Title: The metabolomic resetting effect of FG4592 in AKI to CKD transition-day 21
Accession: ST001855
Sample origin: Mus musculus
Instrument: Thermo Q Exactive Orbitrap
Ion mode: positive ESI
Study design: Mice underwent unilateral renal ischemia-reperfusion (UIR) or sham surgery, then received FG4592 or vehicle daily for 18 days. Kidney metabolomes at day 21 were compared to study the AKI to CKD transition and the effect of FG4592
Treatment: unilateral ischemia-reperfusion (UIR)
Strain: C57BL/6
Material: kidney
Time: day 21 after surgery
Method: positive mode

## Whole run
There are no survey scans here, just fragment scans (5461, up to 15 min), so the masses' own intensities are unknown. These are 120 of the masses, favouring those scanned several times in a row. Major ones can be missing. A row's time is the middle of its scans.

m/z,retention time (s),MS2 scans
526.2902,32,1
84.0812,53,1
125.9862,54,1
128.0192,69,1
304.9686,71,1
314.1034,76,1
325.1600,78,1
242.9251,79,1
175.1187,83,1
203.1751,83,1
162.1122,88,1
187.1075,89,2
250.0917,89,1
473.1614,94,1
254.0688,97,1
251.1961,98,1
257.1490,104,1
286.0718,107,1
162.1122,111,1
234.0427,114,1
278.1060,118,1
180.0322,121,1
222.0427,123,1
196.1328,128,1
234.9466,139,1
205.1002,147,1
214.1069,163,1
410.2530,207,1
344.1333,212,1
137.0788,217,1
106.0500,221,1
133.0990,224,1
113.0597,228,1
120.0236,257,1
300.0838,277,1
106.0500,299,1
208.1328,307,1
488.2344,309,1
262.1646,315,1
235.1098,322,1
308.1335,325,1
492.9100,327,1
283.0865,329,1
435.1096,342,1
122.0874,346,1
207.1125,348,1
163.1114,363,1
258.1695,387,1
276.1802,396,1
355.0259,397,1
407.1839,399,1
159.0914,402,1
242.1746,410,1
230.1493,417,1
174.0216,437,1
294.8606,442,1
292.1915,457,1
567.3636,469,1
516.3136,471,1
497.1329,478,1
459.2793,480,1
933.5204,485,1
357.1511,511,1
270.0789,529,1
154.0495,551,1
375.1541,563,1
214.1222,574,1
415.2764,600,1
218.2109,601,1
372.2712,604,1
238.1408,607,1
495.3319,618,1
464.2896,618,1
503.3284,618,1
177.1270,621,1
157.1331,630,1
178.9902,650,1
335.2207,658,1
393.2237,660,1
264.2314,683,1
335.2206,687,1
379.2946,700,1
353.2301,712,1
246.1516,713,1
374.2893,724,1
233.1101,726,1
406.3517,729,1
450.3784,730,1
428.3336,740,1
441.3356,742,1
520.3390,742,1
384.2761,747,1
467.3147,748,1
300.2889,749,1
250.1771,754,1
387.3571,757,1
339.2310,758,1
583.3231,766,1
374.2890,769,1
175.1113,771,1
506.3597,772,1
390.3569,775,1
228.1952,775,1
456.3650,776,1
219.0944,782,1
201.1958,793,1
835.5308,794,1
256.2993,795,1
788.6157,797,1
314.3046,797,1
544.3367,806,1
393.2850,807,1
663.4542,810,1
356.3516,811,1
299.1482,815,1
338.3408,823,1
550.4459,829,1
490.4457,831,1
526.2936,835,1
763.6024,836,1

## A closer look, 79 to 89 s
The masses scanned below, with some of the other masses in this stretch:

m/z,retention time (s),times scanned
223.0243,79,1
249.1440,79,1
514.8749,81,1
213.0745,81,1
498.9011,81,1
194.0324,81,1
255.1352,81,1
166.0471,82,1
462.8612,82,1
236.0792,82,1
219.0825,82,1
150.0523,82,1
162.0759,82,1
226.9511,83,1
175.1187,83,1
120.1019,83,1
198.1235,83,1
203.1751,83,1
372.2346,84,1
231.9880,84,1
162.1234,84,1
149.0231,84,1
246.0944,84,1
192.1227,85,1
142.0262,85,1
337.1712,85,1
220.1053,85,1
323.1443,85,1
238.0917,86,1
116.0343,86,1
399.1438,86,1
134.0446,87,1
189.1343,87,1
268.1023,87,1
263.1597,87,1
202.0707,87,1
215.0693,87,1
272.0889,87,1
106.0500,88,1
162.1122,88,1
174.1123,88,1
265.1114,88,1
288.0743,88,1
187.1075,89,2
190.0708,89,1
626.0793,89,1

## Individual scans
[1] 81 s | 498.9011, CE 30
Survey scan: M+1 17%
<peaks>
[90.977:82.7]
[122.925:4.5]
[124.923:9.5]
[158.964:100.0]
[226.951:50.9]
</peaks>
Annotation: Likely salt cluster ion. (p = 0.96)

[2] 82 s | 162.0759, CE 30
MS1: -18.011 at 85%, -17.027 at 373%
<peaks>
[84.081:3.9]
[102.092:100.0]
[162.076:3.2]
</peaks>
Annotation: Ion formula C6H12NO4+; adduct and structure open. (p = 1.00)

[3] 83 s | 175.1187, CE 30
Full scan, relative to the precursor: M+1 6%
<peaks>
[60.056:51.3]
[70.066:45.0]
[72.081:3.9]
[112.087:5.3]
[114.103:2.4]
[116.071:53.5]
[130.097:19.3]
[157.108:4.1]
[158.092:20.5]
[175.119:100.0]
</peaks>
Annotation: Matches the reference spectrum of Arginine. Formula C6H14N4O2, ion [M+H]+, structure N=C(N)NCCCC(N)C(=O)O.
Assigned peaks:
  70.066: C4H8N+
  72.081: C4H10N+
  112.087: C5H10N3+ (loss of CH5NO2)
  114.103: C5H12N3+ (loss of CH3NO2)
  116.071: C5H10NO2+ from *CCCC(N)C(=O)O
  130.097: C5H12N3O+ (loss of CH3NO)
  157.108: C6H13N4O+ (loss of H2O)
  158.092: C6H12N3O2+ (loss of NH3)
  175.119: C6H15N4O2+ (precursor)

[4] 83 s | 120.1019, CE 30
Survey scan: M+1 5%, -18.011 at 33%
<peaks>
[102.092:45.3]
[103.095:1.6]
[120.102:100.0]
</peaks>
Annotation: Ion formula C5H14NO2+; adduct and structure open. (p = 1.00).
Candidates for C5H13NO2 [M+H]+, with the chance of each:
  1-hydroxy-2-(trimethylazaniumyl)ethanolate, C[N+](C)(C)CC([O-])O, p=0.47
  something else, p=0.53
Assigned peaks:
  102.092: C5H12NO+ (loss of H2O)
  120.102: C5H14NO2+ (precursor)

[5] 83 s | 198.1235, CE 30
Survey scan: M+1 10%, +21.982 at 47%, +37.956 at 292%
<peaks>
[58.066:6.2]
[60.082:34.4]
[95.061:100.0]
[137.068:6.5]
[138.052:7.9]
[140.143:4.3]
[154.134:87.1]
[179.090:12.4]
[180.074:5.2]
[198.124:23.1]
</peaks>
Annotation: [M+H]+ of C9H15N3O2; best candidate, uncertain: Hercynine, C[N+](C)(C)C(Cc1cnc[nH]1)C(=O)[O-]. (p = 0.69).
Candidates for C9H15N3O2 [M+H]+, with the chance of each:
  Hercynine, C[N+](C)(C)C(Cc1cnc[nH]1)C(=O)[O-], p=0.69
  something else, p=0.31
Assigned peaks:
  58.066: C3H8N+
  60.082: C3H10N+
  95.061: C5H7N2+
  154.134: C8H16N3+ (loss of CO2)
  198.124: C9H16N3O2+ (precursor)

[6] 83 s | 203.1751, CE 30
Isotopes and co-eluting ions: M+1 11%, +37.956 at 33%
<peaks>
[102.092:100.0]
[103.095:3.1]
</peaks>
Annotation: Ion formula C10H23N2O2+; adduct and structure open. (p = 1.00).
Assigned peaks:
  102.092: C5H12NO+

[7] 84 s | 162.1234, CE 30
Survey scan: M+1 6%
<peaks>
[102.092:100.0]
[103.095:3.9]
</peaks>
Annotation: Ion formula C6H16N3O2+; adduct and structure open. (p = 0.99).
Assigned peaks:
  102.092: C5H12NO+ (loss of CH4N2O)

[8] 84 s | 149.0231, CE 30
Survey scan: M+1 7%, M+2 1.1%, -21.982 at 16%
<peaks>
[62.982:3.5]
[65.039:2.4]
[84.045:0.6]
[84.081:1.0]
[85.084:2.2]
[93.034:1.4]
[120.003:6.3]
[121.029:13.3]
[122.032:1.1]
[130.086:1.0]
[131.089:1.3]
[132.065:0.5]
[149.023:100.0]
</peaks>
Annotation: Ion formula C8H5O3+; adduct and structure open. (p = 0.99).
Assigned peaks:
  65.039: C5H5+ (loss of C3O3)
  93.034: C6H5O+ (loss of C2O2)
  121.029: C7H5O2+ (loss of CO)
  149.023: C8H5O3+ (precursor)

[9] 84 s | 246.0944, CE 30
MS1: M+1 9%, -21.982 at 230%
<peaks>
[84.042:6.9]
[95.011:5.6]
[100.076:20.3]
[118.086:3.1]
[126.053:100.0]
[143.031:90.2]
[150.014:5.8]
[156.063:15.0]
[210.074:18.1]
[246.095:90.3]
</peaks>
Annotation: Likely formula C8H17NO6 ([M+Na]+, ion C8H17NNaO6+). (p = 0.98).
Candidates for C8H17NO6 [M+Na]+, with the chance of each:
  O=CC(NCCO)C(O)C(O)C(O)CO (in silico), p=0.20
  2-(2-aminoethoxy)-3,4,5,6-tetrahydroxyhexanal, NCCOC(C=O)C(O)C(O)C(O)CO, p=0.06
  something else, p=0.74
Assigned peaks:
  84.042: C2H7NNaO+
  95.011: C3H4NaO2+
  100.076: C5H10NO+
  126.053: C4H9NNaO2+
  143.031: C4H8NaO4+
  156.063: C5H11NNaO3+ (loss of C3H6O3)
  246.095: C8H17NNaO6+ (precursor)

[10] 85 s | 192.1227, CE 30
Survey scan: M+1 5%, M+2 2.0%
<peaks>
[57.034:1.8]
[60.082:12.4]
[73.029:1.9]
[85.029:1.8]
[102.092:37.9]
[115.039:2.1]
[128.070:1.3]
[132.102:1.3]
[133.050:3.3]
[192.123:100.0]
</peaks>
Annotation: Ion formula C8H18NO4+; adduct and structure open. (p = 1.00).
Candidates for C8H18NO4 [M]+, with the chance of each:
  C[N+](C)(C)CC(O)C(O)C(O)C=O (in silico), p=0.10
  C[N+](C)(C)CC1OC(O)C(O)C1O (in silico), p=0.05
  something else, p=0.85
Assigned peaks:
  57.034: C3H5O+
  60.082: C3H10N+
  73.029: C3H5O2+
  85.029: C4H5O2+
  102.092: C5H12NO+ (loss of C3H6O3)
  115.039: C5H7O3+
  133.050: C5H9O4+ (loss of C3H9N)
  192.123: C8H18NO4+ (precursor)

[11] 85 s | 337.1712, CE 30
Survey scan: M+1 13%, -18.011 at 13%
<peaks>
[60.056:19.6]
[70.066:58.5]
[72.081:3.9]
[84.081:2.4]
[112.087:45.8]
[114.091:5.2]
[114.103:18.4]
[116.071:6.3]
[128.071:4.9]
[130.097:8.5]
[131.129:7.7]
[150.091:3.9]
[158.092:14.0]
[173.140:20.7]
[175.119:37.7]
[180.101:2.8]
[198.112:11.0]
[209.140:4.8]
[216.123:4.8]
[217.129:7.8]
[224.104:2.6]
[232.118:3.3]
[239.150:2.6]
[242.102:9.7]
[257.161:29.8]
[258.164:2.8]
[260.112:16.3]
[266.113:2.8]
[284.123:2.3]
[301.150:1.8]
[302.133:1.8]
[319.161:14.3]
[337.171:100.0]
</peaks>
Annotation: Likely formula C12H24N4O7 ([M+H]+, ion C12H25N4O7+). (p = 1.00).
Candidates for C12H24N4O7 [M+H]+, with the chance of each:
  N2-Fructopyranosylarginine, N=C(N)NCCCC(NCC1(O)OCC(O)C(O)C1O)C(=O)O, p=0.22
  NC(N)=NCCCC(NCC(=O)C(O)C(O)C(O)CO)C(=O)O, p=0.09
  NC(N)=NCCCC(NC1C(O)OC(CO)C(O)C1O)C(=O)O, p=0.05
  something else, p=0.64
Assigned peaks:
  70.066: C4H8N+
  72.081: C4H10N+
  84.081: C5H10N+
  112.087: C5H10N3+
  114.103: C5H12N3+
  116.071: C5H10NO2+
  128.071: C6H10NO2+
  130.097: C5H12N3O+
  131.129: C5H15N4+
  150.091: C9H12NO+
  158.092: C6H12N3O2+
  173.140: C7H17N4O+
  175.119: C6H15N4O2+
  198.112: C10H16NO3+
  216.123: C10H18NO4+
  217.129: C8H17N4O3+
  224.104: C10H14N3O3+
  232.118: C10H18NO5+
  242.102: C11H16NO5+
  257.161: C11H21N4O3+ (loss of CH4O4)
  260.112: C11H18NO6+ (loss of CH7N3O)
  266.113: C12H16N3O4+
  337.171: C12H25N4O7+ (precursor)

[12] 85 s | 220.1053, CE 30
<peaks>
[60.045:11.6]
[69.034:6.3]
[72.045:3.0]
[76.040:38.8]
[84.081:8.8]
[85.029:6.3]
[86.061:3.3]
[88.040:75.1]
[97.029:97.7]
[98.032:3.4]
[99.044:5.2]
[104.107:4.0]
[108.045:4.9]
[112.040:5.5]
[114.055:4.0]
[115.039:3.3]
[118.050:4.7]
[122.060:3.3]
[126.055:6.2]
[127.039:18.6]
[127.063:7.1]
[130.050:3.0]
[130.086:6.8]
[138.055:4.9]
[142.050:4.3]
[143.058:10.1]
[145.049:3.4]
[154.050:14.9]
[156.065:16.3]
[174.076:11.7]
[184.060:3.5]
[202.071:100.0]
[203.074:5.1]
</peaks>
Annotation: Appears at about the same time as scan 5, and the two masses fit one molecule, C9H15N3O2, as [M+H]+ there and [M+Na]+ here. So this ion is probably C9H15N3NaO2+.
Candidates for C9H15N3O2 [M+Na]+, with the chance of each:
  Hercynine, C[N+](C)(C)C(Cc1cnc[nH]1)C(=O)[O-], p=0.31
  2-[ethyl(methyl)amino]-3-(1H-imidazol-5-yl)propanoic acid, CCN(C)C(Cc1cnc[nH]1)C(=O)O, p=0.09
  something else, p=0.60
Assigned peaks:
  60.045: C2H6NO+
  69.034: C4H5O+
  76.040: C2H6NO2+
  84.081: C5H10N+
  85.029: C4H5O2+
  88.040: C3H6NO2+
  97.029: C5H5O2+
  99.044: C5H7O2+
  104.107: C5H14NO+
  108.045: C6H6NO+
  112.040: C5H6NO2+
  126.055: C6H8NO2+ (loss of C3H7N2Na)
  130.086: C6H12NO2+ (loss of C3H3N2Na)
  138.055: C7H8NO2+ (loss of C2H7N2Na)
  143.058: C7H8N2Na+ (loss of C2H7NO2)
  174.076: C8H11N2NaO+•

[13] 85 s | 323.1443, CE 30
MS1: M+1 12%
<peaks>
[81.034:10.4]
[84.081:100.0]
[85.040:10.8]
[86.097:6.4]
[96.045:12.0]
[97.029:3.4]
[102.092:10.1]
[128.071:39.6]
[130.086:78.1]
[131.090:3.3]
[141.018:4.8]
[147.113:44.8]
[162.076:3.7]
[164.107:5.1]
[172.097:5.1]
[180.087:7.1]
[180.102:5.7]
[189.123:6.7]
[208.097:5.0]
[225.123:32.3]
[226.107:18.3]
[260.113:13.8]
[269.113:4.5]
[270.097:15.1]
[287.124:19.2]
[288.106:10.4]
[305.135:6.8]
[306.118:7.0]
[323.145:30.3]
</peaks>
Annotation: Likely formula C12H22N2O8 ([M+H]+, ion C12H23N2O8+). (p = 0.97).
Candidates for C12H22N2O8 [M+H]+, with the chance of each:
  N6-Galacturonyl-lysine, NC(CCCCNC1OC(C(=O)O)C(O)C(O)C1O)C(=O)O, p=0.07
  Lys-GalA, NCCCCC(NC(=O)C1OC(O)C(O)C(O)C1O)C(=O)O, p=0.05
  something else, p=0.88
Assigned peaks:
  81.034: C5H5O+
  84.081: C5H10N+
  85.040: C3H5N2O+
  86.097: C5H12N+
  96.045: C5H6NO+
  102.092: C5H12NO+
  128.071: C6H10NO2+
  130.086: C6H12NO2+
  141.018: C6H5O4+
  147.113: C6H15N2O2+
  164.107: C10H14NO+
  172.097: C8H14NO3+
  180.087: C6H14NO5+
  180.102: C10H14NO2+
  189.123: C8H17N2O3+
  208.097: C11H14NO3+
  225.123: C11H17N2O3+
  226.107: C11H16NO4+
  260.113: C11H18NO6+ (loss of CH5NO2)
  269.113: C12H17N2O5+ (loss of 3 H2O)
  270.097: C12H16NO6+ (loss of 2 H2O + NH3)
  287.124: C12H19N2O6+ (loss of 2 H2O)
  305.135: C12H21N2O7+ (loss of H2O)
  323.145: C12H23N2O8+ (precursor)

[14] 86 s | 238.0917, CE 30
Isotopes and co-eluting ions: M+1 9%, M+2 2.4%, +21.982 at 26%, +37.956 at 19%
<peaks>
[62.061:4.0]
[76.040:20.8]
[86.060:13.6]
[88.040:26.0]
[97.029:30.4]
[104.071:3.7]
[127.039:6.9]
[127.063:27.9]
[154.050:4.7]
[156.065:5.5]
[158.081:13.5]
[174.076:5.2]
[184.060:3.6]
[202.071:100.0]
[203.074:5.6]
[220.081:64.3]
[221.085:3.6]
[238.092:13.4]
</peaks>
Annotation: Likely formula C8H15NO7 ([M+H]+, ion C8H16NO7+). (p = 0.97).
Assigned peaks:
  76.040: C2H6NO2+
  86.060: C4H8NO+
  88.040: C3H6NO2+
  97.029: C5H5O2+
  127.039: C6H7O3+
  154.050: C7H8NO3+
  156.065: C7H10NO3+
  158.081: C7H12NO3+ (loss of CH4O4)
  174.076: C7H12NO4+ (loss of CH2O2 + H2O)
  202.071: C8H12NO5+ (loss of 2 H2O)
  220.081: C8H14NO6+ (loss of H2O)
  238.092: C8H16NO7+ (precursor)

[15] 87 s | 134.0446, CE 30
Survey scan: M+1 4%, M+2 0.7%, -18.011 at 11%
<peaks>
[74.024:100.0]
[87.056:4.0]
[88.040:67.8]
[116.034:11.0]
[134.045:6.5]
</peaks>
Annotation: Ion formula C4H8NO4+; adduct and structure open. (p = 1.00). Likely class: Carboxylic acids and derivatives.
Assigned peaks:
  74.024: C2H4NO2+ (loss of C2H4O2)
  88.040: C3H6NO2+ (loss of CH2O2)
  116.034: C4H6NO3+ (loss of H2O)
  134.045: C4H8NO4+ (precursor)

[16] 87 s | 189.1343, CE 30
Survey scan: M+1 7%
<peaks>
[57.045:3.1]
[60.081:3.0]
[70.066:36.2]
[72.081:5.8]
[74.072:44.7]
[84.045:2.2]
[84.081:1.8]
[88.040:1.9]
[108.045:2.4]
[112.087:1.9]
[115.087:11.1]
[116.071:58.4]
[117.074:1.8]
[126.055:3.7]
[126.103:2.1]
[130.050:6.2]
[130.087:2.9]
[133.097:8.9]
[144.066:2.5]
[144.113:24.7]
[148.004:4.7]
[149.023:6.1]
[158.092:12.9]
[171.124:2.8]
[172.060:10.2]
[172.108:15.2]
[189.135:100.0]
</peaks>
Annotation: Likely formula C7H16N4O2 ([M+H]+, ion C7H17N4O2+). (p = 0.99).
Candidates for C7H16N4O2 [M+H]+, with the chance of each:
  Targinine, CNC(=N)NCCCC(N)C(=O)O, p=0.49
  something else, p=0.51
Assigned peaks:
  57.045: C2H5N2+
  60.081: C3H10N+
  70.066: C4H8N+
  72.081: C4H10N+
  115.087: C5H11N2O+ (loss of C2H6N2O)
  116.071: C5H10NO2+ (loss of C2H7N3)
  130.087: C6H12NO2+ (loss of CH5N3)
  133.097: C5H13N2O2+ (loss of C2H4N2)
  144.113: C6H14N3O+ (loss of CH3NO)
  158.092: C6H12N3O2+ (loss of CH5N)
  171.124: C7H15N4O+ (loss of H2O)
  172.108: C7H14N3O2+ (loss of NH3)
  189.135: C7H17N4O2+ (precursor)

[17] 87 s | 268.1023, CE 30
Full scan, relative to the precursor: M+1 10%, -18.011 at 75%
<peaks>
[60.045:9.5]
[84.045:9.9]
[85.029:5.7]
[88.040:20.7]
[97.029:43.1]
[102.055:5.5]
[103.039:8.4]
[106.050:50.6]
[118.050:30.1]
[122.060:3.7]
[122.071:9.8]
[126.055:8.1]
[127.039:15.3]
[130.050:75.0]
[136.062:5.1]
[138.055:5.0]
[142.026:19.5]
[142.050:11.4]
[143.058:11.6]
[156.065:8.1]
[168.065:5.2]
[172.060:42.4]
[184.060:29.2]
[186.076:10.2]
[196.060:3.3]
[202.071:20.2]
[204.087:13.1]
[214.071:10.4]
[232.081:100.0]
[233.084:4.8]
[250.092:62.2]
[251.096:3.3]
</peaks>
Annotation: Likely formula C9H17NO8 ([M+H]+, ion C9H18NO8+). (p = 0.99).
Candidates for C9H17NO8 [M+H]+, with the chance of each:
  N-(1-Deoxy-1-fructosyl)serine, O=C(O)C(CO)NCC1(O)OC(CO)C(O)C1O, p=0.11
  something else, p=0.89
Assigned peaks:
  60.045: C2H6NO+
  84.045: C4H6NO+
  85.029: C4H5O2+
  88.040: C3H6NO2+
  97.029: C5H5O2+
  102.055: C4H8NO2+
  103.039: C4H7O3+
  106.050: C3H8NO3+
  118.050: C4H8NO3+
  126.055: C6H8NO2+
  127.039: C6H7O3+
  130.050: C5H8NO3+
  138.055: C7H8NO2+
  142.026: C6H6O4+•
  142.050: C6H8NO3+
  156.065: C7H10NO3+
  168.065: C8H10NO3+
  172.060: C7H10NO4+
  184.060: C8H10NO4+
  186.076: C8H12NO4+
  202.071: C8H12NO5+
  204.087: C8H14NO5+ (loss of CH2O2 + H2O)
  214.071: C9H12NO5+ (loss of 3 H2O)
  232.081: C9H14NO6+ (loss of 2 H2O)
  250.092: C9H16NO7+ (loss of H2O)

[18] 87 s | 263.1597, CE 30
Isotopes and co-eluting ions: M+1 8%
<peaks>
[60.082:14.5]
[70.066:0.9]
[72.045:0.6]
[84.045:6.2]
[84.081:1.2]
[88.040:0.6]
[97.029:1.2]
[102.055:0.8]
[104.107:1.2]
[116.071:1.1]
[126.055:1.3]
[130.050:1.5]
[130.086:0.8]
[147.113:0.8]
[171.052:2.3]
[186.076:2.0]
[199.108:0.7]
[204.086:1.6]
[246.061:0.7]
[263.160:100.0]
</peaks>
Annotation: Tentative composition C11H23N2O5+. (p = 0.70).
Assigned peaks:
  60.082: C3H10N+
  70.066: C4H8N+
  84.045: C4H6NO+
  84.081: C5H10N+
  88.040: C3H6NO2+
  97.029: C5H5O2+
  102.055: C4H8NO2+
  104.107: C5H14NO+
  116.071: C5H10NO2+
  126.055: C6H8NO2+
  130.050: C5H8NO3+
  130.086: C6H12NO2+
  147.113: C6H15N2O2+
  186.076: C8H12NO4+
  199.108: C9H15N2O3+
  204.086: C8H14NO5+ (loss of C3H9N)
  263.160: C11H23N2O5+ (precursor)

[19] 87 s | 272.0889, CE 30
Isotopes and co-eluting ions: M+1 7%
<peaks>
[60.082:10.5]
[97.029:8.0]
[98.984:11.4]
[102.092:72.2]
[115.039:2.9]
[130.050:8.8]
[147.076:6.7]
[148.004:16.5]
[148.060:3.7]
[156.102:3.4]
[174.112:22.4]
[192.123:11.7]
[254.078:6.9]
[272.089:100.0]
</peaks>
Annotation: Ion formula C8H19NO7P+; adduct and structure open. (p = 0.98).
Candidates for C8H19NO7P [M]+, with the chance of each:
  C[N+](C)(C)CC(O)C(=O)C(O)COP(=O)(O)O (in silico), p=0.21
  something else, p=0.79
Assigned peaks:
  60.082: C3H10N+
  97.029: C5H5O2+
  98.984: H4O4P+
  102.092: C5H12NO+
  115.039: C5H7O3+
  130.050: C5H8NO3+
  148.060: C5H10NO4+
  174.112: C8H16NO3+ (loss of H3PO4)
  192.123: C8H18NO4+ (loss of HPO3)
  254.078: C8H17NO6P+ (loss of H2O)
  272.089: C8H19NO7P+ (precursor)

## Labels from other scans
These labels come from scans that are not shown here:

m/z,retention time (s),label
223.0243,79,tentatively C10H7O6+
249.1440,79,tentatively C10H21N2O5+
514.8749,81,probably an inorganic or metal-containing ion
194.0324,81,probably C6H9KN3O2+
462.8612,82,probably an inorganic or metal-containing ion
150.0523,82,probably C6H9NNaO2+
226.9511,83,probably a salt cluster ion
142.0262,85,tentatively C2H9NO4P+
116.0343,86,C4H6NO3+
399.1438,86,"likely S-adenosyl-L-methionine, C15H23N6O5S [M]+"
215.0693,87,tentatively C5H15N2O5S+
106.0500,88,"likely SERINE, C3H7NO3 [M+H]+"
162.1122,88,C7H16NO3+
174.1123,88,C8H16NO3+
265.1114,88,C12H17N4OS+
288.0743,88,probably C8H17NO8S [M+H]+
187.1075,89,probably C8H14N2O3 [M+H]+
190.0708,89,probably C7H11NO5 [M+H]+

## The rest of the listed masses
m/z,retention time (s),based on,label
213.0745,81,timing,probably [M+K]+ of the molecule that gives 175.1187 (putatively Arginine)
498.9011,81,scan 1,probably a salt cluster ion
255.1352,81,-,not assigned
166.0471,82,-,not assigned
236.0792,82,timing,probably [M+K]+ of the molecule that gives 198.1235 (tentatively Hercynine)
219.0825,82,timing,probably [M+2Na-H]+ of the molecule that gives 175.1187 (putatively Arginine)
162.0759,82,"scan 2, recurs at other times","C6H12NO4+ (perhaps background, or a peak's tail)"
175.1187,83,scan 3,"putatively Arginine, C6H14N4O2 [M+H]+"
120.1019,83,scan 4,C5H14NO2+
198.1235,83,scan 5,"tentatively Hercynine, C9H15N3O2 [M+H]+"
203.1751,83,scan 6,C10H23N2O2+
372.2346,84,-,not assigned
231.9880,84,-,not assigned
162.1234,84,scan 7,C6H16N3O2+
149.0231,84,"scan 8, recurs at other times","C8H5O3+ (perhaps background, or a peak's tail)"
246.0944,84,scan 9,probably C8H17NO6 [M+Na]+
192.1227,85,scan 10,C8H18NO4+
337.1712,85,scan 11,probably C12H24N4O7 [M+H]+
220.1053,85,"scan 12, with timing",probably [M+Na]+ of the molecule that gives 198.1235 (tentatively Hercynine)
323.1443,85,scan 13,probably C12H22N2O8 [M+H]+
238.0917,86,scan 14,probably C8H15NO7 [M+H]+
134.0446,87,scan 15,C4H8NO4+
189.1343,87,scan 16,probably C7H16N4O2 [M+H]+
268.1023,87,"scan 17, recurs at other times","probably C9H17NO8 [M+H]+ (perhaps background, or a peak's tail)"
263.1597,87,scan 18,tentatively C11H23N2O5+
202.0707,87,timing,probably [M+H-2H2O]+ of the molecule that gives 238.0917 (C8H15NO7)
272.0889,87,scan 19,C8H19NO7P+
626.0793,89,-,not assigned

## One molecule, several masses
- At 83 s, 3 masses probably come from one molecule, putatively Arginine (C6H14N4O2): 175.1187 [M+H]+, 213.0745 [M+K]+ and 219.0825 [M+2Na-H]+.
- At 83 s, 3 masses probably come from one molecule, tentatively Hercynine (C9H15N3O2): 198.1235 [M+H]+, 220.1053 [M+Na]+ and 236.0792 [M+K]+.
- At 86 s, 2 masses probably come from one molecule, C8H15NO7: 238.0917 [M+H]+ and 202.0707 [M+H-2H2O]+.